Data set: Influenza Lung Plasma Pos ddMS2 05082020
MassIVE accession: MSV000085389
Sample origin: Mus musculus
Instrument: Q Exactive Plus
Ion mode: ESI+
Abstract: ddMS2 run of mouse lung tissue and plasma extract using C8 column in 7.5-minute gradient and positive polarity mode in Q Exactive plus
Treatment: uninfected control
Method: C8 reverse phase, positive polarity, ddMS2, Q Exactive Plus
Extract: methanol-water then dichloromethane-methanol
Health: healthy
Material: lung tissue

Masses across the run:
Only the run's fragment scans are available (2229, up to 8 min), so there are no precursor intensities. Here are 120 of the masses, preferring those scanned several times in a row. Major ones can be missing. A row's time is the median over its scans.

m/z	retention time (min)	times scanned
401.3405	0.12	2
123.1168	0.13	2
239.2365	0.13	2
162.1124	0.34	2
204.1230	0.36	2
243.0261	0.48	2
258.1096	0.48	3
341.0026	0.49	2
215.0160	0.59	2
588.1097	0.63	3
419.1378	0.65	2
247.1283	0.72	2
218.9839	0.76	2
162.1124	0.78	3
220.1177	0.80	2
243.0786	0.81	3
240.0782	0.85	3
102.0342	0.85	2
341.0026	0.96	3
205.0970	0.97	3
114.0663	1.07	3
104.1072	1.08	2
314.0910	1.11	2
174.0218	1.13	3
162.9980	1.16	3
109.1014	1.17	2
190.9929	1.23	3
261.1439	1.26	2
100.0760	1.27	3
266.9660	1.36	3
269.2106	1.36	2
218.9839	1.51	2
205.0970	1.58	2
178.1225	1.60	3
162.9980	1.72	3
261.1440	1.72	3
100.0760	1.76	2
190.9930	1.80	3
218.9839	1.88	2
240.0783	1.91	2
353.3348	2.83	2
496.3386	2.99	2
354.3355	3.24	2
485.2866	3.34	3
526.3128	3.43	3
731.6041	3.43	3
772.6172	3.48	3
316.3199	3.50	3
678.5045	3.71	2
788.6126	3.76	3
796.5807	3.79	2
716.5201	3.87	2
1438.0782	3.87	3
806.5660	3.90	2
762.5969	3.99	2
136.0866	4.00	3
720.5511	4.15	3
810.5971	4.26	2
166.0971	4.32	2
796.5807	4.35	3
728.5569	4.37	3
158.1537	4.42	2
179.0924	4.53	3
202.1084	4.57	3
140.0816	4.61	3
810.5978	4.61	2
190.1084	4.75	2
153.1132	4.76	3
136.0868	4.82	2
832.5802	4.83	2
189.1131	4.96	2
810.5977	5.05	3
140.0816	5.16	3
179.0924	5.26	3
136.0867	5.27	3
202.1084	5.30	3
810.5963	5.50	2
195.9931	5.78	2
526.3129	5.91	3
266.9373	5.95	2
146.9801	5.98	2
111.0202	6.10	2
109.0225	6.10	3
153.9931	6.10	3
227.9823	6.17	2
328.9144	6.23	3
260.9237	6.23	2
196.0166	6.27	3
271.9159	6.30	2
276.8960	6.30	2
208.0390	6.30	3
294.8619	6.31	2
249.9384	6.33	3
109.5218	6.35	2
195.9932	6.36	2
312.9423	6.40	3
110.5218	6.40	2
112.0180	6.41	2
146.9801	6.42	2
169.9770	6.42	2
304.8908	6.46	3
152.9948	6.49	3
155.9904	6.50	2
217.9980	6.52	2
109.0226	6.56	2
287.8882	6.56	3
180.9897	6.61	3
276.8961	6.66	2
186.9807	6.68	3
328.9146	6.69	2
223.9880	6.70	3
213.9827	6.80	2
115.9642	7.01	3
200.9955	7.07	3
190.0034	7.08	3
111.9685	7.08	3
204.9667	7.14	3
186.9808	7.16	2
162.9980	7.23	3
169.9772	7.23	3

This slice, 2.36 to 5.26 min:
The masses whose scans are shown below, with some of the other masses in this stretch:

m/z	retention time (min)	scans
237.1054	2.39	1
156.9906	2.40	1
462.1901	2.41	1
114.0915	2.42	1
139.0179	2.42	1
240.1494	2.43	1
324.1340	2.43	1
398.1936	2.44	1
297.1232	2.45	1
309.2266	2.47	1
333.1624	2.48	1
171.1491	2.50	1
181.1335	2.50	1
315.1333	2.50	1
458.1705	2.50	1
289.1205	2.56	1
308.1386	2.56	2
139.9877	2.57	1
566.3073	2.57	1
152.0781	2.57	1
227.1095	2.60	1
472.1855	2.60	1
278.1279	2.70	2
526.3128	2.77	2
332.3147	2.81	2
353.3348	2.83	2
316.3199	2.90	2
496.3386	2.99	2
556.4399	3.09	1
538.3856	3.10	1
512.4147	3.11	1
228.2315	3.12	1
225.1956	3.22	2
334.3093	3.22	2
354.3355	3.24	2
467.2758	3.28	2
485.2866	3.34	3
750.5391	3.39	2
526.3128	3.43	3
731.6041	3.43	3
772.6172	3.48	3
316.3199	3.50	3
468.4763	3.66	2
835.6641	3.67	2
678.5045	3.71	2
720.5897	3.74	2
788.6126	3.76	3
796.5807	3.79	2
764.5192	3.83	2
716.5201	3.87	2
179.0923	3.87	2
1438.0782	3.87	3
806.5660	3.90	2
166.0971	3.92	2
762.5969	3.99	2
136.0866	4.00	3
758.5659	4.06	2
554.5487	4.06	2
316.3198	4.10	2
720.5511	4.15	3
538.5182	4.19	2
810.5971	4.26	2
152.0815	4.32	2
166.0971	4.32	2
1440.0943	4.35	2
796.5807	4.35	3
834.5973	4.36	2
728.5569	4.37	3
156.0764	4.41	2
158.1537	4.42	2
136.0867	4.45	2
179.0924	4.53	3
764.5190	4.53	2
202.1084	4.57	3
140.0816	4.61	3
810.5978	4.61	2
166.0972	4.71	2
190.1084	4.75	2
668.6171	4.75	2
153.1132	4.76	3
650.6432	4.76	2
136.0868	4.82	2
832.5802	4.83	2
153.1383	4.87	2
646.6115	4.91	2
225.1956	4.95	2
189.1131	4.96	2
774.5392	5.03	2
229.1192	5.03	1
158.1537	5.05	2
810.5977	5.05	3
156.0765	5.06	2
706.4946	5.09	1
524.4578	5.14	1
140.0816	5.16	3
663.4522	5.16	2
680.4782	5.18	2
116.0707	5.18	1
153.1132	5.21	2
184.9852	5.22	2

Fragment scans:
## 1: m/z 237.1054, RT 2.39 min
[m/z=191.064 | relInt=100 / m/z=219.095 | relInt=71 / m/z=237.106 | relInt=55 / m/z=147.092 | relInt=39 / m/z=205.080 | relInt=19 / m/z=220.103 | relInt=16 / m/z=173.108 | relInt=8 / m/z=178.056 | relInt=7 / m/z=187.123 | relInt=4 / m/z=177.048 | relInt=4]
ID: Ion formula probably C12H17N2OS+. Another ion of the same compound would help confirm this. Estimated probability 0.56.
Peak assignments: m/z 147.092 C9H11N2+ (C3H6OS lost) | m/z 173.108 C11H13N2+ (CH4OS lost) | m/z 177.048 C9H9N2S+ (C3H8O lost) | m/z 187.123 C12H15N2+ (H2OS lost) | m/z 191.064 C10H11N2S+ (C2H6O lost) | m/z 205.080 C11H13N2S+ (CH4O lost) | m/z 219.095 C12H15N2S+ (H2O lost) | m/z 220.103 C12H16N2S+• | m/z 237.106 C12H17N2OS+ precursor

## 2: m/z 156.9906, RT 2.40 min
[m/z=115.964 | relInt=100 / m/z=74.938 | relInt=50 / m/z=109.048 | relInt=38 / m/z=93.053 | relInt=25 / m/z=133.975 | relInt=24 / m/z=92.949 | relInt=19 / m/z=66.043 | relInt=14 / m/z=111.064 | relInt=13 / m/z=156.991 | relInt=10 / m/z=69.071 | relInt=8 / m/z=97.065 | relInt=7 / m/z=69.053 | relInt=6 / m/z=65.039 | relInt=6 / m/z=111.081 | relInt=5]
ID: Reads as inorganic or metal-containing ion. Estimated probability 0.80.

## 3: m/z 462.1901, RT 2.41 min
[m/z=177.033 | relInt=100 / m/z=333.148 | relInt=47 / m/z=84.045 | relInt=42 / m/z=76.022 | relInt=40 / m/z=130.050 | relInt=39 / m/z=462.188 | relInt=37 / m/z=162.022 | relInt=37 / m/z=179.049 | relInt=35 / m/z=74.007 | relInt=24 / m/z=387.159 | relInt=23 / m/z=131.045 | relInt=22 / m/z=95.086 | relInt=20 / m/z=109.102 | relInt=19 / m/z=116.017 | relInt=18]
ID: C19H32N3O8S+; most likely C19H31N3O8S as [M+H]+. No structure assigned. Estimated probability 0.86. Class: Carboxylic acids and derivatives.
Peak assignments: m/z 74.007 C2H4NS+ | m/z 76.022 C2H6NS+ | m/z 84.045 C4H6NO+ | m/z 95.086 C7H11+ | m/z 109.102 C8H13+ | m/z 116.017 C4H6NOS+ | m/z 130.050 C5H8NO3+ | m/z 131.045 C4H7N2O3+ | m/z 162.022 C5H8NO3S+ | m/z 177.033 C5H9N2O3S+ | m/z 179.049 C5H11N2O3S+ | m/z 333.148 C14H25N2O5S+ (C5H7NO3 lost) | m/z 387.159 C17H27N2O6S+ (C2H5NO2 lost) | m/z 462.188 C19H32N3O8S+ precursor
Candidates for C19H31N3O8S [M+H]+, with the chance of each: CCCCCC1OC(=O)CC1SCC(NC(=O)CCC(N)C(=O)O)C(=O)NCC(=O)O (in silico), p=0.08 | CCCCC=CC(CC(=O)O)SCC(NC(=O)CCC(N)C(=O)O)C(=O)NCC(=O)O (in silico), p=0.03 | not listed, p=0.89

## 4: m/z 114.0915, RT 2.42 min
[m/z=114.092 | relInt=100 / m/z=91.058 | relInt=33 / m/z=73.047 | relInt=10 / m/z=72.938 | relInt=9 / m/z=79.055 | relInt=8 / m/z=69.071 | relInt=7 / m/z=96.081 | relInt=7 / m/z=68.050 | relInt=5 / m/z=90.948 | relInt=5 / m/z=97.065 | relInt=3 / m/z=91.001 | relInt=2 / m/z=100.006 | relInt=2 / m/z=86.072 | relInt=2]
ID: C6H12NO+; most likely C6H11NO as [M+H]+. No structure assigned.

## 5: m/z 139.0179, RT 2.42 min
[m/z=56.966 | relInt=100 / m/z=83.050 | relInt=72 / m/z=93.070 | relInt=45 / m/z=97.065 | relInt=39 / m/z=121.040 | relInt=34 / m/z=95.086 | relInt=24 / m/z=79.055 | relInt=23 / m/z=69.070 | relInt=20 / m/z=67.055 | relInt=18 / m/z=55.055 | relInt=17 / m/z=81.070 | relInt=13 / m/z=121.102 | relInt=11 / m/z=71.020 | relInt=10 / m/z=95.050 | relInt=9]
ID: Likely calcium adduct ion: CaC4H7N2O+. A better scan would help confirm this. Estimated probability 0.77.

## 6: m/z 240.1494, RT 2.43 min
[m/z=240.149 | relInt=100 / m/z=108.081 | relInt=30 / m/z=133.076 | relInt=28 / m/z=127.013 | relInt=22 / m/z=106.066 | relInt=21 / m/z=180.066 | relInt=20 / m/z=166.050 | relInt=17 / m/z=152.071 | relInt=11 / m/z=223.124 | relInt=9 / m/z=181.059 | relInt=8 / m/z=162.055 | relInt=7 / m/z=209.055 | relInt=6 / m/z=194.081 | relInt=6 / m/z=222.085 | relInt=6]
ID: [M+H]+ of C15H17N3: Ditolylguanidine, Cc1ccccc1N=C(N)Nc1ccccc1C.

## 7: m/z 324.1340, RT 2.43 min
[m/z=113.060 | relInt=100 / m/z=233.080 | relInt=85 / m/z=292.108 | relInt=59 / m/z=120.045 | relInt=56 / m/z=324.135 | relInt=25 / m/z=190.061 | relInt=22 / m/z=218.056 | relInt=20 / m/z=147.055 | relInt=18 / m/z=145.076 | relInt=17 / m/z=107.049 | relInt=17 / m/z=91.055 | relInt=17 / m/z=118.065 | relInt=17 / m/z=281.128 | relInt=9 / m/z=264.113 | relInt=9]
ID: Ion formula C18H18N3O3+; adduct and structure open. A better scan would help confirm this. Estimated probability 0.94.
Peak assignments: m/z 91.055 C7H7+ | m/z 107.049 C7H7O+ | m/z 113.060 C6H9O2+ | m/z 118.065 C8H8N+ | m/z 120.045 C7H6NO+ | m/z 145.076 C9H9N2+ (C9H9NO3 lost) | m/z 147.055 C8H7N2O+ (C10H11NO2 lost) | m/z 190.061 C9H8N3O2+ (C9H10O lost) | m/z 218.056 C10H8N3O3+ (C8H10 lost) | m/z 233.080 C11H11N3O3+• | m/z 264.113 C16H14N3O+ (C2H4O2 lost) | m/z 292.108 C17H14N3O2+ (CH4O lost) | m/z 324.135 C18H18N3O3+ precursor

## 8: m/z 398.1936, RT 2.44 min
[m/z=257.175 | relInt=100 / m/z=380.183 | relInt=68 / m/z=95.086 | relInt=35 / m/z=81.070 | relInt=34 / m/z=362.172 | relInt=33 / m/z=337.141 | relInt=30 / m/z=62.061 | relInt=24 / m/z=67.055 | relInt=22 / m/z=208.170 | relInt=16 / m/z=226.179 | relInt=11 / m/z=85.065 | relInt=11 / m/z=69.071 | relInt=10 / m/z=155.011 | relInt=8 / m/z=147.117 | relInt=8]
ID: Fragments with one fitting formula: 147.117 C11H15+, 95.086 C7H11+, 85.065 C5H9O+, 81.070 C6H9+, 69.071 C5H9+, 67.055 C5H7+, 62.061 C2H8NO+. Candidate ion formulas, none certain: C21H29NNaO5+, score 0.09. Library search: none.

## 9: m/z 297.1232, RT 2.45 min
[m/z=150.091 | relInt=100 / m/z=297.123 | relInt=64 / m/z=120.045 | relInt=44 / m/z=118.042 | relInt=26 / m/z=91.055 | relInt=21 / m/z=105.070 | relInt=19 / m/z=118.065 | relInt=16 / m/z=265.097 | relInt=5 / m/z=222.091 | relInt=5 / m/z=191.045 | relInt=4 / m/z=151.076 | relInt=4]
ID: C17H17N2O3+; most likely C17H16N2O3 as [M+H]+. No structure assigned. Estimated probability 0.85.
Peak assignments: m/z 91.055 C7H7+ | m/z 105.070 C8H9+ (C9H8N2O3 lost) | m/z 118.042 C8H6O+• | m/z 118.065 C8H8N+ (C9H9NO3 lost) | m/z 120.045 C7H6NO+ (C10H11NO2 lost) | m/z 150.091 C9H12NO+ (C8H5NO2 lost) | m/z 151.076 C9H11O2+ (C8H6N2O lost) | m/z 191.045 C9H7N2O3+ (C8H10 lost) | m/z 222.091 C15H12NO+ (C2H5NO2 lost) | m/z 265.097 C16H13N2O2+ (CH4O lost) | m/z 297.123 C17H17N2O3+ precursor

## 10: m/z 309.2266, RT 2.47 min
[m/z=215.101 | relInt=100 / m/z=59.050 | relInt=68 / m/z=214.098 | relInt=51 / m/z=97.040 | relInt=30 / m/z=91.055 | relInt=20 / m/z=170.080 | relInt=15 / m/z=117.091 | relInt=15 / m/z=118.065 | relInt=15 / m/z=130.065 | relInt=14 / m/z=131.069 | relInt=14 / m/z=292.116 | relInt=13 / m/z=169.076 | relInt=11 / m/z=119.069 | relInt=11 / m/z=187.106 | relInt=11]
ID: Ion formula probably C15H33O6+.

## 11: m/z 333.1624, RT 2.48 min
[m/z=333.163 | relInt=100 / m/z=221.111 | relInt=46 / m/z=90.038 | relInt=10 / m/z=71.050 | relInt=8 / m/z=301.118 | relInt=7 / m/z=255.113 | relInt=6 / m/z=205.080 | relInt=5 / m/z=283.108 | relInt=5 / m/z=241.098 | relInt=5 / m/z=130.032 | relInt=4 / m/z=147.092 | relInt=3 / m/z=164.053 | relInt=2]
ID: Candidate ion formulas, none certain: C18H25N2O2S+, score 0.86. If right, neutral C18H24N2O2S, [M+H]+. Assuming C18H25N2O2S+: assigned product ions: 255.113 C15H15N2O2+, 241.098 C14H13N2O2+, 221.111 C12H17N2S+, 205.080 C11H13N2S+, 164.053 C9H10NS+, 147.092 C9H11N2+, 130.032 C5H8NOS+, 90.038 C3H8NS+, 71.050 C4H7O+. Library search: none.

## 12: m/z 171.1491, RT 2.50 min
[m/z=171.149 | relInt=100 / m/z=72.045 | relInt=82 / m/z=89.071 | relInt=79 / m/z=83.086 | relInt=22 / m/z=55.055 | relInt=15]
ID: C9H19N2O+; most likely C9H18N2O as [M+H]+. No structure assigned. Estimated probability 0.90.
Peak assignments: m/z 55.055 C4H7+ (C5H12N2O lost) | m/z 72.045 C3H6NO+ (C6H13N lost) | m/z 83.086 C6H11+ (C3H8N2O lost) | m/z 89.071 C3H9N2O+ (C6H10 lost) | m/z 171.149 C9H19N2O+ precursor
Candidates for C9H18N2O [M+H]+, with the chance of each: 3-Cyclohexyl-1,1-dimethylurea, CN(C)C(=O)NC1CCCCC1, p=0.28 | not listed, p=0.72

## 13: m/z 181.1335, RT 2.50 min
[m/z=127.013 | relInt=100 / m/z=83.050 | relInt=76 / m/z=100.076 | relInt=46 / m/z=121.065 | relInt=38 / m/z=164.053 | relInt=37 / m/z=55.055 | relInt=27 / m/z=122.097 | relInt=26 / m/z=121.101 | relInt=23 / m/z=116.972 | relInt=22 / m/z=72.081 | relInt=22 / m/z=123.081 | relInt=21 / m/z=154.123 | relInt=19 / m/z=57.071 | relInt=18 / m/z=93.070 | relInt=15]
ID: C10H17N2O+; most likely C10H16N2O as [M+H]+. No structure assigned. Estimated probability 0.89.
Peak assignments: m/z 55.055 C4H7+ (C6H10N2O lost) | m/z 57.071 C4H9+ (C6H8N2O lost) | m/z 72.081 C4H10N+ (C6H7NO lost) | m/z 83.050 C5H7O+ (C5H10N2 lost) | m/z 93.070 C7H9+ (C3H8N2O lost) | m/z 100.076 C5H10NO+ (C5H7N lost) | m/z 121.065 C8H9O+ (C2H8N2 lost) | m/z 121.101 C9H13+ (CH4N2O lost) | m/z 122.097 C8H12N+ (C2H5NO lost) | m/z 123.081 C8H11O+ (C2H6N2 lost) | m/z 154.123 C9H16NO+ (HCN lost)

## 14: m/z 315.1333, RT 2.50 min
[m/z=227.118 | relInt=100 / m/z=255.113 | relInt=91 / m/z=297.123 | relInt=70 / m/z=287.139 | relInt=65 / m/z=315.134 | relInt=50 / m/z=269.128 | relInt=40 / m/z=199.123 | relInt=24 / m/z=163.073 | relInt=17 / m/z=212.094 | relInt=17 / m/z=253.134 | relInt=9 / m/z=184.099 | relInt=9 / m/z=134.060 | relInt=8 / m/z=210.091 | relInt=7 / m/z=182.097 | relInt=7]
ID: [M+H]+ of C17H18N2O4; a weak lead is C=CC1=C(C)C(=O)NC1=Cc1[nH]c(C=O)c(CCC(=O)O)c1C or something close to it. Estimated probability 0.52. Class: Tetrapyrroles and derivatives.
Peak assignments: m/z 134.060 C8H8NO+ (C9H11NO3 lost) | m/z 163.073 C5H11N2O4+ (C12H8 lost) | m/z 182.097 C13H12N+ (C4H7NO4 lost) | m/z 199.123 C13H15N2+ (C4H4O4 lost) | m/z 210.091 C14H12NO+ (C3H7NO3 lost) | m/z 212.094 C13H12N2O+• | m/z 227.118 C14H15N2O+ (C3H4O3 lost) | m/z 253.134 C16H17N2O+ (CH2O3 lost) | m/z 255.113 C15H15N2O2+ (C2H4O2 lost) | m/z 269.128 C16H17N2O2+ (CH2O2 lost) | m/z 287.139 C16H19N2O3+ (CO lost) | m/z 297.123 C17H17N2O3+ (H2O lost) | m/z 315.134 C17H19N2O4+ precursor
Candidates for C17H18N2O4 [M+H]+, with the chance of each: C=CC1=C(C)C(=O)NC1=Cc1[nH]c(C=O)c(CCC(=O)O)c1C, p=0.41 | C=CC1=C(C)C(=Cc2[nH]c(C=O)c(CCC(=O)O)c2C)NC1=O, p=0.23 | not listed, p=0.36

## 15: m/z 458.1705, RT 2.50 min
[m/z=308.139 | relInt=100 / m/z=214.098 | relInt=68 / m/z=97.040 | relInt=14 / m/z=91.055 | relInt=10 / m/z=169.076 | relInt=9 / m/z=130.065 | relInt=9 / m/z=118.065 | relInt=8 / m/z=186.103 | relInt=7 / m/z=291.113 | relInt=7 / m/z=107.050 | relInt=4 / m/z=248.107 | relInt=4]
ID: Ion formula probably C26H24N3O5+. Estimated probability 0.64.
Peak assignments: m/z 91.055 C7H7+ | m/z 97.040 C4H5N2O+ | m/z 107.050 C7H7O+ | m/z 118.065 C8H8N+ | m/z 130.065 C9H8N+ | m/z 169.076 C11H9N2+ | m/z 186.103 C11H12N3+ | m/z 214.098 C12H12N3O+ | m/z 248.107 C17H14NO+ | m/z 291.113 C18H15N2O2+ (C8H9NO3 lost) | m/z 308.139 C18H18N3O2+ (C8H6O3 lost)

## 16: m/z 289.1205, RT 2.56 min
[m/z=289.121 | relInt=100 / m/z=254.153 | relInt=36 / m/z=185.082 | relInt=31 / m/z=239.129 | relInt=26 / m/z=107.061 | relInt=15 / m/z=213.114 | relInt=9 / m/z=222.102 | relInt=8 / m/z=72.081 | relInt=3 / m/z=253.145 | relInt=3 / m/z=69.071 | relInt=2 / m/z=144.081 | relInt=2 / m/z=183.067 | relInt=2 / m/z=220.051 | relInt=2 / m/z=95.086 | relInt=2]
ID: Candidate ion formulas, none certain: C15H18ClN4+, score 0.74. If right, neutral C15H17ClN4, [M+H]+. Assuming C15H18ClN4+: peaks explained: 253.145 C15H17N4+, 239.129 C14H15N4+, 213.114 C12H13N4+, 185.082 C10H9N4+, 183.067 C10H7N4+, 144.081 C10H10N+, 107.061 C6H7N2+, 95.086 C7H11+, 72.081 C4H10N+, 69.071 C5H9+. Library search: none.

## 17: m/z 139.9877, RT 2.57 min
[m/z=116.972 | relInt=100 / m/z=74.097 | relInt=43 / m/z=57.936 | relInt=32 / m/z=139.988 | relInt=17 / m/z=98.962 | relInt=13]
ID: Reads as inorganic or metal-containing ion. A better scan would help confirm this. Estimated probability 0.78.

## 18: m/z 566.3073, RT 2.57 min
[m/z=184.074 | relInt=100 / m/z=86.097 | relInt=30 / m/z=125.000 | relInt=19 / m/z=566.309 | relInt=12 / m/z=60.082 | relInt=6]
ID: Ion formula probably C24H50NNaO10P+. Another ion of the same compound would help confirm this. Estimated probability 0.68.
Peak assignments: m/z 60.082 C3H10N+ | m/z 86.097 C5H12N+ | m/z 566.309 C24H50NNaO10P+ precursor

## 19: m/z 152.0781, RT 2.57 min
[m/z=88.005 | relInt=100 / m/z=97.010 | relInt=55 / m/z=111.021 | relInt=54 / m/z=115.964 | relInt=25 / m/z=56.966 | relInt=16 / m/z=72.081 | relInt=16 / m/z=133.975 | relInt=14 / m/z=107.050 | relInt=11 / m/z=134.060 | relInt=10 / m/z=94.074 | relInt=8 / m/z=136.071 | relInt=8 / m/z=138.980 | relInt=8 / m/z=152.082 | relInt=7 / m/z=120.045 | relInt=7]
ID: No formula scored well. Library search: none.

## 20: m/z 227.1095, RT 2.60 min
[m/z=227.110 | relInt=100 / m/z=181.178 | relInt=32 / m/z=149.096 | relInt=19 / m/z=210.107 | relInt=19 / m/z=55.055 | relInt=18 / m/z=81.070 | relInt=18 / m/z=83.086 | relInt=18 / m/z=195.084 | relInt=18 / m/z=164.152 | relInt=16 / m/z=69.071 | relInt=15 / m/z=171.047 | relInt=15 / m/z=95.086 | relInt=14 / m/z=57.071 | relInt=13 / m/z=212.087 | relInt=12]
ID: C12H19O2S+; most likely C12H18O2S as [M+H]+. No structure assigned. Estimated probability 0.75.
Peak assignments: m/z 55.055 C4H7+ (C8H12O2S lost) | m/z 57.071 C4H9+ (C8H10O2S lost) | m/z 69.071 C5H9+ (C7H10O2S lost) | m/z 81.070 C6H9+ (C6H10O2S lost) | m/z 83.086 C6H11+ (C6H8O2S lost) | m/z 95.086 C7H11+ (C5H8O2S lost) | m/z 149.096 C10H13O+ (C2H6OS lost) | m/z 171.047 C8H11O2S+ (C4H8 lost) | m/z 195.084 C11H15OS+ (CH4O lost) | m/z 210.107 C12H18OS+• | m/z 212.087 C11H16O2S+• | m/z 227.110 C12H19O2S+ precursor

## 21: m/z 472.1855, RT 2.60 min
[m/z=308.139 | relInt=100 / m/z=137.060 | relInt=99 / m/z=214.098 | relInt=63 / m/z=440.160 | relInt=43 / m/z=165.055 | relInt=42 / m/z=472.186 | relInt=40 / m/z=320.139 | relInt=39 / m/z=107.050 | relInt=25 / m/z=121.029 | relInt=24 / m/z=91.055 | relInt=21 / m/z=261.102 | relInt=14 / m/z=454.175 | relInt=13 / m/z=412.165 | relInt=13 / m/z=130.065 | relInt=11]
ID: C27H26N3O5+; most likely C27H25N3O5 as [M+H]+. No structure assigned. Estimated probability 0.79.
Peak assignments: m/z 91.055 C7H7+ | m/z 107.050 C7H7O+ | m/z 121.029 C7H5O2+ | m/z 130.065 C9H8N+ | m/z 137.060 C8H9O2+ | m/z 165.055 C9H9O3+ | m/z 214.098 C12H12N3O+ | m/z 261.102 C17H13N2O+ | m/z 308.139 C18H18N3O2+ (C9H8O3 lost) | m/z 320.139 C16H20N2O5+• | m/z 472.186 C27H26N3O5+ precursor

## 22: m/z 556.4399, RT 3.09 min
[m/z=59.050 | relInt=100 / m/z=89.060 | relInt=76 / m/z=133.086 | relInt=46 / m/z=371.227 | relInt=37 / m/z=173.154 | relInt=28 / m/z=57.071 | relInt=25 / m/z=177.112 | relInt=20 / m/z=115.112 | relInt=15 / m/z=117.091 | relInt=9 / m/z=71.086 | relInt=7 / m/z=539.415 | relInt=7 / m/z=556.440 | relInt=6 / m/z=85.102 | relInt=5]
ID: C28H62NO9+; most likely C28H58O9 as [M+NH4]+. No structure assigned. Estimated probability 0.95. Class: Organooxygen compounds.
Peak assignments: m/z 57.071 C4H9+ | m/z 59.050 C3H7O+ | m/z 71.086 C5H11+ | m/z 85.102 C6H13+ | m/z 89.060 C4H9O2+ | m/z 115.112 C7H15O+ | m/z 117.091 C6H13O2+ | m/z 133.086 C6H13O3+ | m/z 173.154 C10H21O2+ | m/z 177.112 C8H17O4+ | m/z 371.227 C16H35O9+ (C12H27N lost) | m/z 539.415 C28H59O9+ (NH3 lost) | m/z 556.440 C28H62NO9+ precursor
Candidates for C28H58O9 [M+NH4]+, with the chance of each: CCCCOCC(C)OCC(C)OCC(C)OCC(C)OCC(C)OCC(C)OCC(C)OCC(C)O, p=0.49 | CCCCOC(C)COC(C)COC(C)COC(C)COC(C)COC(C)COC(C)COC(C)CO, p=0.08 | not listed, p=0.43

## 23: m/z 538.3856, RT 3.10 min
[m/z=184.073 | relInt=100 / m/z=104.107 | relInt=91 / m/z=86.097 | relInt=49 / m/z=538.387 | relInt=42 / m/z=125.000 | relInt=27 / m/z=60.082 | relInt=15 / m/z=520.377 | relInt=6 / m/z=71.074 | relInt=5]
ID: Fragments are those of a lysophosphatidylcholine. Mass fits LPC 19:0, C27H56NO7P, as [M+H]+.
Peak assignments: m/z 60.082 C3H10N+ | m/z 86.097 C5H12N+ | m/z 104.107 C5H14NO+ | m/z 125.000 C2H6O4P+ | m/z 184.073 C5H15NO4P+ | m/z 520.377 C27H55NO6P+ (H2O lost) | m/z 538.387 C27H57NO7P+ precursor

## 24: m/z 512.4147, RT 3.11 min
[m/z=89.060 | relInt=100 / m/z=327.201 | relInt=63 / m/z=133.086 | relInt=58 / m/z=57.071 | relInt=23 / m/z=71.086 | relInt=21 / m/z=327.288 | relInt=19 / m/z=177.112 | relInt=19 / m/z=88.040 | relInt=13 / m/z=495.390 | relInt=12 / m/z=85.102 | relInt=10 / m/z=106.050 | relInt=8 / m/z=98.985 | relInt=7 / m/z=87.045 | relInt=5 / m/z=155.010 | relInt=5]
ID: Ion formula C26H58NO8+; adduct and structure open. Estimated probability 0.99. Class: Organooxygen compounds.
Peak assignments: m/z 57.071 C4H9+ | m/z 71.086 C5H11+ | m/z 85.102 C6H13+ | m/z 87.045 C4H7O2+ | m/z 89.060 C4H9O2+ | m/z 133.086 C6H13O3+ | m/z 177.112 C8H17O4+ | m/z 327.201 C14H31O8+ (C12H27N lost) | m/z 495.390 C26H55O8+ (NH3 lost)

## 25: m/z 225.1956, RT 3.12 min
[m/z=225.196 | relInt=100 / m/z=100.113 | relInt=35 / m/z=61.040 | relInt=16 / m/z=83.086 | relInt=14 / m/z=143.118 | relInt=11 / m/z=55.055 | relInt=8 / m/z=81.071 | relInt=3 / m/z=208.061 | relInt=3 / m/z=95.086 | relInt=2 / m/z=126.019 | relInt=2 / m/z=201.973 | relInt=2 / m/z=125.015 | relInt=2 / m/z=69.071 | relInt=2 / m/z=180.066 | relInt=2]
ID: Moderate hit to Dicyclohexylurea, O=C(NC1CCCCC1)NC1CCCCC1; C13H24N2O as [M+H]+. The formula is firmer than the structure. Belongs to Organic carbonic acids and derivatives.
Peak assignments: m/z 55.055 C4H7+ (C9H18N2O lost) | m/z 83.086 C6H11+ (C7H14N2O lost) | m/z 100.113 C6H14N+ (C7H11NO lost) | m/z 143.118 C7H15N2O+ (C6H10 lost) | m/z 225.196 C13H25N2O+ precursor

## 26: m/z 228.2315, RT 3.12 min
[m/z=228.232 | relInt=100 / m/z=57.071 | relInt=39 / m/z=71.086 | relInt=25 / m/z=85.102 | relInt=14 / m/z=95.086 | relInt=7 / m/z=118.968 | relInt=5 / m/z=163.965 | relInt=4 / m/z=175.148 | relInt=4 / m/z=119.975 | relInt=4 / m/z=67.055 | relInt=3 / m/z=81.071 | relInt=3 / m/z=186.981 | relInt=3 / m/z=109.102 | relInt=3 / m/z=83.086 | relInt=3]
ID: Ion formula C14H30NO+; adduct and structure open. Estimated probability 1.00.
Peak assignments: m/z 57.071 C4H9+ (C10H21NO lost) | m/z 67.055 C5H7+ | m/z 71.086 C5H11+ (C9H19NO lost) | m/z 81.071 C6H9+ | m/z 83.086 C6H11+ (C8H19NO lost) | m/z 85.102 C6H13+ (C8H17NO lost) | m/z 95.086 C7H11+ | m/z 109.102 C8H13+ | m/z 228.232 C14H30NO+ precursor

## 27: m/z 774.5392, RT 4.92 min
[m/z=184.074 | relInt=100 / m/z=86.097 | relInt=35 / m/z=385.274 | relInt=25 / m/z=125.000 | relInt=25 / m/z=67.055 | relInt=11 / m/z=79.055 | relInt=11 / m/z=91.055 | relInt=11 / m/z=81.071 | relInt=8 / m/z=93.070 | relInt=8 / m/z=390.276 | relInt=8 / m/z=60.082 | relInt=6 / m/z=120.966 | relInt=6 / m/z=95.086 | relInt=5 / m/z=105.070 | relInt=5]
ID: Ion formula probably C45H77NO7P+. A better scan would help confirm this. Estimated probability 0.71.
Peak assignments: m/z 60.082 C3H10N+ | m/z 67.055 C5H7+ | m/z 79.055 C6H7+ | m/z 81.071 C6H9+ | m/z 86.097 C5H12N+ | m/z 91.055 C7H7+ | m/z 93.070 C7H9+ | m/z 95.086 C7H11+ | m/z 105.070 C8H9+ | m/z 125.000 C2H6O4P+ | m/z 184.074 C5H15NO4P+

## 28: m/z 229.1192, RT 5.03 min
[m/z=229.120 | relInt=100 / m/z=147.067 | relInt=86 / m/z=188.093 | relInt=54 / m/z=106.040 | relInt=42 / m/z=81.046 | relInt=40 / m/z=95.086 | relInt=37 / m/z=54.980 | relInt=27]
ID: Ion formula probably C11H13N6+. A better scan would help confirm this. Estimated probability 0.75.
Peak assignments: m/z 81.046 C4H5N2+ (C7H8N4 lost) | m/z 95.086 C7H11+ (C4H2N6 lost) | m/z 106.040 C5H4N3+ (C6H9N3 lost) | m/z 147.067 C7H7N4+ (C4H6N2 lost) | m/z 229.120 C11H13N6+ precursor

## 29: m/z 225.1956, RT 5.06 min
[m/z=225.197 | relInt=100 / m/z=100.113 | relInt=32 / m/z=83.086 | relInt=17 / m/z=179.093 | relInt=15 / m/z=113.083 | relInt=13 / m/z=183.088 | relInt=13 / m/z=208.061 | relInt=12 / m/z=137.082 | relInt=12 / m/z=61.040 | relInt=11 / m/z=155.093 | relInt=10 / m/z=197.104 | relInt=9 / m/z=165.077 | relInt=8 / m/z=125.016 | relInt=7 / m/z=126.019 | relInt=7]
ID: Likely Dicyclohexylurea, O=C(NC1CCCCC1)NC1CCCCC1 (C13H24N2O, [M+H]+).

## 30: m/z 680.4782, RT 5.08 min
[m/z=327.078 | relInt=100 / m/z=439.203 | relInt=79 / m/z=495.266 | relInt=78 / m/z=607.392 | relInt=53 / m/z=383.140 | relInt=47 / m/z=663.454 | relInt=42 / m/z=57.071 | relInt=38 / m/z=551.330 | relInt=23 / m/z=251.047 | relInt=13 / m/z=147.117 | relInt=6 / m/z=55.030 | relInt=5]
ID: Likely Tris(2,4-di-tert-butylphenyl)phosphate, CC(C)(C)c1ccc(OP(=O)(Oc2ccc(C(C)(C)C)cc2C(C)(C)C)Oc2ccc(C(C)(C)C)cc2C(C)(C)C)c(C(C)(C)C)c1 (C42H63O4P, [M+NH4]+). Estimated probability 0.71. Class: Organic phosphoric acids and derivatives.
Peak assignments: m/z 57.071 C4H9+ (*C(C)(C)C) | m/z 147.117 C11H15+ | m/z 251.047 C12H12O4P+ | m/z 327.078 C18H16O4P+ | m/z 439.203 C26H32O4P+ | m/z 495.266 C30H40O4P+ (C12H27N lost) | m/z 551.330 C34H48O4P+ (C8H19N lost) | m/z 607.392 C38H56O4P+ (C4H11N lost) | m/z 663.454 C42H64O4P+ (NH3 lost)
Candidates for C42H63O4P [M+NH4]+, with the chance of each: Tris(2,4-di-tert-butylphenyl)phosphate, CC(C)(C)c1ccc(OP(=O)(Oc2ccc(C(C)(C)C)cc2C(C)(C)C)Oc2ccc(C(C)(C)C)cc2C(C)(C)C)c(C(C)(C)C)c1, p=0.71 | not listed, p=0.29

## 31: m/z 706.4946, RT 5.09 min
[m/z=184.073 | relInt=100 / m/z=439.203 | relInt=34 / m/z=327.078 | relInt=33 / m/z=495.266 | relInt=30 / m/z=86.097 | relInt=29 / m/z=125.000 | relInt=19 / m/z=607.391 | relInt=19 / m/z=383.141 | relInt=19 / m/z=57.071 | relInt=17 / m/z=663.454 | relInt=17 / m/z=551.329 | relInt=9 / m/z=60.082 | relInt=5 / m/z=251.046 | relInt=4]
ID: Fragments with one fitting formula: 86.097 C5H12N+, 57.071 C4H9+. No formula scored well. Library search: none.

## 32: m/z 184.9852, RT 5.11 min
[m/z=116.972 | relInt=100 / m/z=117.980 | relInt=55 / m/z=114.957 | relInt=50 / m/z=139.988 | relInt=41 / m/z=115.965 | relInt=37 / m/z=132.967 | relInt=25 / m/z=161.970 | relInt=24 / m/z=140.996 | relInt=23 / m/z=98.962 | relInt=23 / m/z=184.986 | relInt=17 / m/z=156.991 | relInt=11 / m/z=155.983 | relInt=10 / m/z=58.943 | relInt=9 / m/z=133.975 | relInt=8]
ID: Reads as inorganic or metal-containing ion. Estimated probability 0.80.

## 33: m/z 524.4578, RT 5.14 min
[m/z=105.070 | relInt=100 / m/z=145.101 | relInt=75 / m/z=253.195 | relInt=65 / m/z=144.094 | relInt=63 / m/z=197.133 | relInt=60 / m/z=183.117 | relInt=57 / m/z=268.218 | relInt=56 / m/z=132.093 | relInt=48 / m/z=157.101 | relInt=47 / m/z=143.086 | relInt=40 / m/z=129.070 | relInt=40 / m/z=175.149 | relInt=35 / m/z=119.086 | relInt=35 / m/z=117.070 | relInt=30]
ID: Fragments with one fitting formula: 157.101 C12H13+, 145.101 C11H13+, 143.086 C11H11+, 129.070 C10H9+, 119.086 C9H11+, 117.070 C9H9+, 105.070 C8H9+. Candidate ion formulas, none certain: C32H63NO2P+, score 0.12. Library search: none.

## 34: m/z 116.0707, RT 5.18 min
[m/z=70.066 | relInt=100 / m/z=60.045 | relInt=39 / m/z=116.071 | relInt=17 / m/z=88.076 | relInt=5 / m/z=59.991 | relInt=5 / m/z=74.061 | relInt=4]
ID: Likely Proline, O=C(O)C1CCCN1 (C5H9NO2, [M+H]+). Estimated probability 0.85. Class: Carboxylic acids and derivatives.
Peak assignments: m/z 60.045 C2H6NO+ (C3H4O lost) | m/z 70.066 C4H8N+ pyrrolinium (proline/pyrrolidine immonium) | m/z 74.061 C3H8NO+ (C2H2O lost) | m/z 88.076 C4H10NO+ (CO lost) | m/z 116.071 C5H10NO2+ precursor
Candidates for C5H9NO2 [M+H]+, with the chance of each: Proline, O=C(O)C1CCCN1, p=0.85 | not listed, p=0.15

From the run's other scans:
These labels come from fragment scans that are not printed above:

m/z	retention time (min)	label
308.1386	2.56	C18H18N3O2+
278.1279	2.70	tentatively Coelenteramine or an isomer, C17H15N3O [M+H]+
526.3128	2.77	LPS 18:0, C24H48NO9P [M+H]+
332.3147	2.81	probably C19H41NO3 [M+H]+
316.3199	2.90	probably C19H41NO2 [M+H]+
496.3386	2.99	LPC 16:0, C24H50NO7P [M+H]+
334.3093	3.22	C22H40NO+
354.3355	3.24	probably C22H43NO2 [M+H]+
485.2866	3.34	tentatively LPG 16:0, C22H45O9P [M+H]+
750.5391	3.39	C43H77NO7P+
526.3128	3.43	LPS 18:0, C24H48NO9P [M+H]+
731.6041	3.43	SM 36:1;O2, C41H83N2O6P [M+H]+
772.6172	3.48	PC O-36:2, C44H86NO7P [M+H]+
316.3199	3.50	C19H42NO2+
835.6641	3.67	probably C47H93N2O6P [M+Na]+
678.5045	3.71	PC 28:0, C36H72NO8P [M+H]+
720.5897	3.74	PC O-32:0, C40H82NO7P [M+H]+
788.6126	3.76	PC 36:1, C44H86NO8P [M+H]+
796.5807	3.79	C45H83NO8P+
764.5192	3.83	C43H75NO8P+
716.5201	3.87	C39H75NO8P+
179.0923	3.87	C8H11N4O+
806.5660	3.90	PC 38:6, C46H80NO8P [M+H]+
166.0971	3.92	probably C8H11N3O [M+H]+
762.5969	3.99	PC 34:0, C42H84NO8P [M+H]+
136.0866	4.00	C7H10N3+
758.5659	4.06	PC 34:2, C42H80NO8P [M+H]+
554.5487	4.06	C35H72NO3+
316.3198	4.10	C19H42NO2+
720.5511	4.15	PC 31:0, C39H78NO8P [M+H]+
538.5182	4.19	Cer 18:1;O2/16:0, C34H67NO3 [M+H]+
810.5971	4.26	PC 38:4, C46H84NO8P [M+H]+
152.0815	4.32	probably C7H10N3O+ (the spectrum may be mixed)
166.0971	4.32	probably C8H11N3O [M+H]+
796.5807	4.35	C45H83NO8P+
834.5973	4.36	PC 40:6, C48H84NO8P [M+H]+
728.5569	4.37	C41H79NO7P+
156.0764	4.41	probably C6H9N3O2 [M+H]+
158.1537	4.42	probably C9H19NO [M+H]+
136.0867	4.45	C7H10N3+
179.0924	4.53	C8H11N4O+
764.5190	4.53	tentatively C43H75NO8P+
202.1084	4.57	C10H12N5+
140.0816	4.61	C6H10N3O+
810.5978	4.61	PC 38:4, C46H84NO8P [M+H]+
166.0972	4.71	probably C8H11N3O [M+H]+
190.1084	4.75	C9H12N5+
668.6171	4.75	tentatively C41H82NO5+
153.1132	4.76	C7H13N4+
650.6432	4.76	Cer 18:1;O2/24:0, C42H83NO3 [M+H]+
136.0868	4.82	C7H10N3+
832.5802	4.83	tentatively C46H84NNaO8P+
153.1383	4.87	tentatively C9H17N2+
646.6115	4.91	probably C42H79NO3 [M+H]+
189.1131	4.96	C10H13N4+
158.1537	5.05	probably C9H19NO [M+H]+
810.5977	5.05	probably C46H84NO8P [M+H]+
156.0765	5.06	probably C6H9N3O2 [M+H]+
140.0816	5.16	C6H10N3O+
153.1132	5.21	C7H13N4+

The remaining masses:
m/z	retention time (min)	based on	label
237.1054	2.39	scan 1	tentatively C12H17N2OS+
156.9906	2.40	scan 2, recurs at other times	probably an inorganic or metal-containing ion (perhaps background, or a peak's tail)
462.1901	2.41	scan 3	probably C19H31N3O8S [M+H]+
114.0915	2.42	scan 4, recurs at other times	probably C6H11NO [M+H]+ (perhaps background, or a peak's tail)
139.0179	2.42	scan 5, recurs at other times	probably a calcium adduct ion (perhaps background, or a peak's tail)
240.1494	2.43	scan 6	likely Ditolylguanidine, C15H17N3 [M+H]+, usually a lab contaminant
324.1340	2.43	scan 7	probably C18H18N3O3+
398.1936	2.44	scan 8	unknown
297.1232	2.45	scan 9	probably C17H16N2O3 [M+H]+
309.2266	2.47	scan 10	tentatively C15H33O6+
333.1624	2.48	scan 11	unknown
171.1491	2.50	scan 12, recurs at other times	probably C9H18N2O [M+H]+ (perhaps background, or a peak's tail)
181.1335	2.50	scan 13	probably C10H16N2O [M+H]+
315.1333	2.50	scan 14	tentatively C=CC1=C(C)C(=O)NC1=Cc1[nH]c(C=O)c(CCC(=O)O)c1C or an isomer, C17H18N2O4 [M+H]+
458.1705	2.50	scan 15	tentatively C26H24N3O5+
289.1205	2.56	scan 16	unknown
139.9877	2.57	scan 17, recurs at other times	probably an inorganic or metal-containing ion (perhaps background, or a peak's tail)
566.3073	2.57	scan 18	tentatively C24H50NNaO10P+
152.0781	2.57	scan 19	unknown
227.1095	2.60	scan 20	probably C12H18O2S [M+H]+
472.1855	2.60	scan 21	probably C27H25N3O5 [M+H]+
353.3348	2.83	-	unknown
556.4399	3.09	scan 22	probably C28H58O9 [M+NH4]+
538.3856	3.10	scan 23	LPC 19:0, C27H56NO7P [M+H]+
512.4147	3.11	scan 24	C26H58NO8+
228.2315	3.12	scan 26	C14H30NO+
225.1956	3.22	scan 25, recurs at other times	tentatively Dicyclohexylurea or an isomer, C13H24N2O [M+H]+, usually a lab contaminant (perhaps background, or a peak's tail)
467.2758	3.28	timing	probably [M+H-H2O]+ of the molecule that gives 485.2866 (tentatively LPG 16:0)
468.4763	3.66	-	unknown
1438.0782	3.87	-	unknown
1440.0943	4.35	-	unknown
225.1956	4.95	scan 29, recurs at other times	likely Dicyclohexylurea, C13H24N2O [M+H]+, usually a lab contaminant (perhaps background, or a peak's tail)
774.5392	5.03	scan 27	tentatively C45H77NO7P+
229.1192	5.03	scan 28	tentatively C11H13N6+
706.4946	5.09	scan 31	unknown
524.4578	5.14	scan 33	unknown
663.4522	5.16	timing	probably [M+H]+ of the molecule that gives 680.4782 (likely Tris(2,4-di-tert-butylphenyl)phosphate), usually a lab contaminant
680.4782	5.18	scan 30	likely Tris(2,4-di-tert-butylphenyl)phosphate, C42H63O4P [M+NH4]+, usually a lab contaminant
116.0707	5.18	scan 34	likely Proline, C5H9NO2 [M+H]+
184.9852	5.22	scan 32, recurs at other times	probably an inorganic or metal-containing ion (perhaps background, or a peak's tail)

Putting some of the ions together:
- At 3.34 min, 2 masses probably come from one molecule, tentatively LPG 16:0 (C22H45O9P): 485.2866 [M+H]+ and 467.2758 [M+H-H2O]+.
- At 5.18 min, 2 masses probably come from one molecule, likely Tris(2,4-di-tert-butylphenyl)phosphate (C42H63O4P), usually a lab contaminant: 680.4782 [M+NH4]+ and 663.4522 [M+H]+.